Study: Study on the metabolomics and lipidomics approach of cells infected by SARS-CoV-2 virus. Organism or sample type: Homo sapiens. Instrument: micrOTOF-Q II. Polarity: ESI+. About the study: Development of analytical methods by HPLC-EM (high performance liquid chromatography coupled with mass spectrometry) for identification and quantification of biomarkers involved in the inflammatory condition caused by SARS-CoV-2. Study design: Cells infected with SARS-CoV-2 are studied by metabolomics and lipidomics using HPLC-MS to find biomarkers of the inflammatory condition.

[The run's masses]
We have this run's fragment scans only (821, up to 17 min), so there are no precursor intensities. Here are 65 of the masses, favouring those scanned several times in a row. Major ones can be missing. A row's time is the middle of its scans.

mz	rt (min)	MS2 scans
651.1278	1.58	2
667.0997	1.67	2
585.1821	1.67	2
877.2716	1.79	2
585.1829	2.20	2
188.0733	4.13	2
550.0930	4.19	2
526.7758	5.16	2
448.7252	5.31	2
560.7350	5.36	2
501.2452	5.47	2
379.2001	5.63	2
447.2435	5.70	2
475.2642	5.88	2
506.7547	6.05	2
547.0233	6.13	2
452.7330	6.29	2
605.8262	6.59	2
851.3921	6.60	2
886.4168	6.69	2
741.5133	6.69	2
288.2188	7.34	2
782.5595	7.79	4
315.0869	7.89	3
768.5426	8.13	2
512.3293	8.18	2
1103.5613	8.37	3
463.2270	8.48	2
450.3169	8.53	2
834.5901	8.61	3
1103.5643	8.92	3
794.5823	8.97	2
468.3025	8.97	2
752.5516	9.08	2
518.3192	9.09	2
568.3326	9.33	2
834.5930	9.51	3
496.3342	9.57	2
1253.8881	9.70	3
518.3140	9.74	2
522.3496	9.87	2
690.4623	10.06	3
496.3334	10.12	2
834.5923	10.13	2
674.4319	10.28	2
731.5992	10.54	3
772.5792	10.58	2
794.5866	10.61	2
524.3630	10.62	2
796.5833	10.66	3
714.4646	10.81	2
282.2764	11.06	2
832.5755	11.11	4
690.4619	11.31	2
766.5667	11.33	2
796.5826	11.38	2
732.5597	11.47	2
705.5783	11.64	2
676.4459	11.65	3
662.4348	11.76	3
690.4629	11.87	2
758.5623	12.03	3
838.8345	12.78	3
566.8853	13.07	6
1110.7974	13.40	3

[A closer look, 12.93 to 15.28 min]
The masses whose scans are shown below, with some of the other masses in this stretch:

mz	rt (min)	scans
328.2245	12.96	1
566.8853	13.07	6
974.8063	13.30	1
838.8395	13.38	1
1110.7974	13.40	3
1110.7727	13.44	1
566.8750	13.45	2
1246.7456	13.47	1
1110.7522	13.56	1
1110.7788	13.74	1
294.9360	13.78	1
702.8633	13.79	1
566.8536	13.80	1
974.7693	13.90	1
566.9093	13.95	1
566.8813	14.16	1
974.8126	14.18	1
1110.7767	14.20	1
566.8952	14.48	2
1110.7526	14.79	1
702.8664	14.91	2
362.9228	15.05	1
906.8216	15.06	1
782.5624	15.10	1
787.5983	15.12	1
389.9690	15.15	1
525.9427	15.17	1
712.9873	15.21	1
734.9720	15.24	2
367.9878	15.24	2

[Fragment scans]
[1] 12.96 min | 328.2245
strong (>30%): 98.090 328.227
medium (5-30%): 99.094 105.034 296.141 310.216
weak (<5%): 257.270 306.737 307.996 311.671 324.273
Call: Likely formula C21H29NO2 ([M+H]+, ion C21H30NO2+).

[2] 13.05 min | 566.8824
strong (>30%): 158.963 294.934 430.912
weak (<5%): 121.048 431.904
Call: Reads as inorganic or metal-containing ion.

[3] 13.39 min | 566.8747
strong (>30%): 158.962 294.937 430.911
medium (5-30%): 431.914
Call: Reads as inorganic or metal-containing ion.

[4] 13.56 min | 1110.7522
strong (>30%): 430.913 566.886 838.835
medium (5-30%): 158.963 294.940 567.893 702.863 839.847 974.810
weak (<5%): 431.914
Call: Likely salt cluster ion: C13H15N2O33Na15K+.

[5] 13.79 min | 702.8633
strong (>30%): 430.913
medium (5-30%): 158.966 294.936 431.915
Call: Reads as salt cluster ion.

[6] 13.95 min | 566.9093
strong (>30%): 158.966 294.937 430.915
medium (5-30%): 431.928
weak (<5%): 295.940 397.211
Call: Reads as inorganic or metal-containing ion.

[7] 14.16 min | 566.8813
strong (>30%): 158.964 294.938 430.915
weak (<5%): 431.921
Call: Reads as inorganic or metal-containing ion.

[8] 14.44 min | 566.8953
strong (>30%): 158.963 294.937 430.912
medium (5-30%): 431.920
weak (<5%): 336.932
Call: Reads as inorganic or metal-containing ion.

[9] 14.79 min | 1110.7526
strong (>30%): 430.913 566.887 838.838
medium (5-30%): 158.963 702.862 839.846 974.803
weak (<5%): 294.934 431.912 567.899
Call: Likely salt cluster ion: C13H15N2O33Na15K+.

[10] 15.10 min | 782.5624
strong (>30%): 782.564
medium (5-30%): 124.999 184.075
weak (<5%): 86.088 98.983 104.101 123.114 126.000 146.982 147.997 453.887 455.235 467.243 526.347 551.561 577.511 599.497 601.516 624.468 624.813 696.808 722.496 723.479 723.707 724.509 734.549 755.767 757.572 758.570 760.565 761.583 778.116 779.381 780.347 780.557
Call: Probably PC 36:4, C44H80NO8P, as [M+H]+.
Peaks:
- 98.983 = H4O4P+
- 124.999 = C2H6O4P+
- 146.982 = C4H4O4P+
- 184.075 = C12H10NO+
- 526.347 = C25H53NO8P+
- 599.497 = C39H67O4+
- 601.516 = C39H69O4+
- 782.564 = C44H81NO8P+ (precursor)

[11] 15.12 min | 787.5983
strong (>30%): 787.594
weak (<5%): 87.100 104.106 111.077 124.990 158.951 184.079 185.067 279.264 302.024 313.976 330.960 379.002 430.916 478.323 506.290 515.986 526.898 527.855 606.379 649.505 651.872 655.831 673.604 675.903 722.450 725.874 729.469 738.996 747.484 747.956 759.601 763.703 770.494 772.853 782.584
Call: Ion formula probably C44H85NO8P+. What was isolated is the M+1 isotope of that ion.

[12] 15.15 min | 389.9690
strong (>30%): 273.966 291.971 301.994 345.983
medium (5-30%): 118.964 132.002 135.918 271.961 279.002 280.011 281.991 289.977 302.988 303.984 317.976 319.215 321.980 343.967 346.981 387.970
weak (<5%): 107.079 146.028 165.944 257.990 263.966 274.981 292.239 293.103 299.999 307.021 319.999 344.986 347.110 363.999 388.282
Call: Ion formula probably C14H7ClFN3NaO4S+.
Peaks:
- 132.002 = C3H3FN3S+
- 317.976 = C13H7ClFNNaO2S+ (CN2O2 lost)
- 343.967 = C13H5ClFN3NaO2S+ (CH2O2 lost)

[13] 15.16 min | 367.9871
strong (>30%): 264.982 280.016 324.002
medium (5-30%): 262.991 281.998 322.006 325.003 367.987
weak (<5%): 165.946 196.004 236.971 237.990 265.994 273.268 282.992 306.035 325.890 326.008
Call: Likely iron adduct ion: FeC9H14NO11+. This scan alone may not settle the call.

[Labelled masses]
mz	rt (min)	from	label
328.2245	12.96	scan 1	probably C21H29NO2 [M+H]+
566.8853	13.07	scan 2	probably an inorganic or metal-containing ion
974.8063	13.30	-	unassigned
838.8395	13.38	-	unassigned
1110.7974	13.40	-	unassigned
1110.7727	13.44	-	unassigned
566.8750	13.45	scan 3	probably an inorganic or metal-containing ion
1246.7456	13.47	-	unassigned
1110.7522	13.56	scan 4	probably a salt cluster ion
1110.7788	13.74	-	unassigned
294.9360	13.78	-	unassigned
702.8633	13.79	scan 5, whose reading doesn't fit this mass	unassigned
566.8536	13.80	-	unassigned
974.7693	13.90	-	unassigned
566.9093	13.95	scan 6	probably an inorganic or metal-containing ion
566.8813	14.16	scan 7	probably an inorganic or metal-containing ion
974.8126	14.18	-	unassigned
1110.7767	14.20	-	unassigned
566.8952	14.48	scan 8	probably an inorganic or metal-containing ion
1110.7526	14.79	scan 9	probably a salt cluster ion
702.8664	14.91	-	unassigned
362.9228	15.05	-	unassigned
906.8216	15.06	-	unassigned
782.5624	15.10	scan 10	likely PC 36:4, C44H80NO8P [M+H]+
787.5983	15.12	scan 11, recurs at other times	perhaps an isotope peak of C44H85NO8P+ (perhaps background, or a peak's tail)
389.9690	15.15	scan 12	tentatively C14H7ClFN3NaO4S+
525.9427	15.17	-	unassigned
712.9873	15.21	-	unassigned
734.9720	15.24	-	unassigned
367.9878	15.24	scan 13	probably an iron adduct ion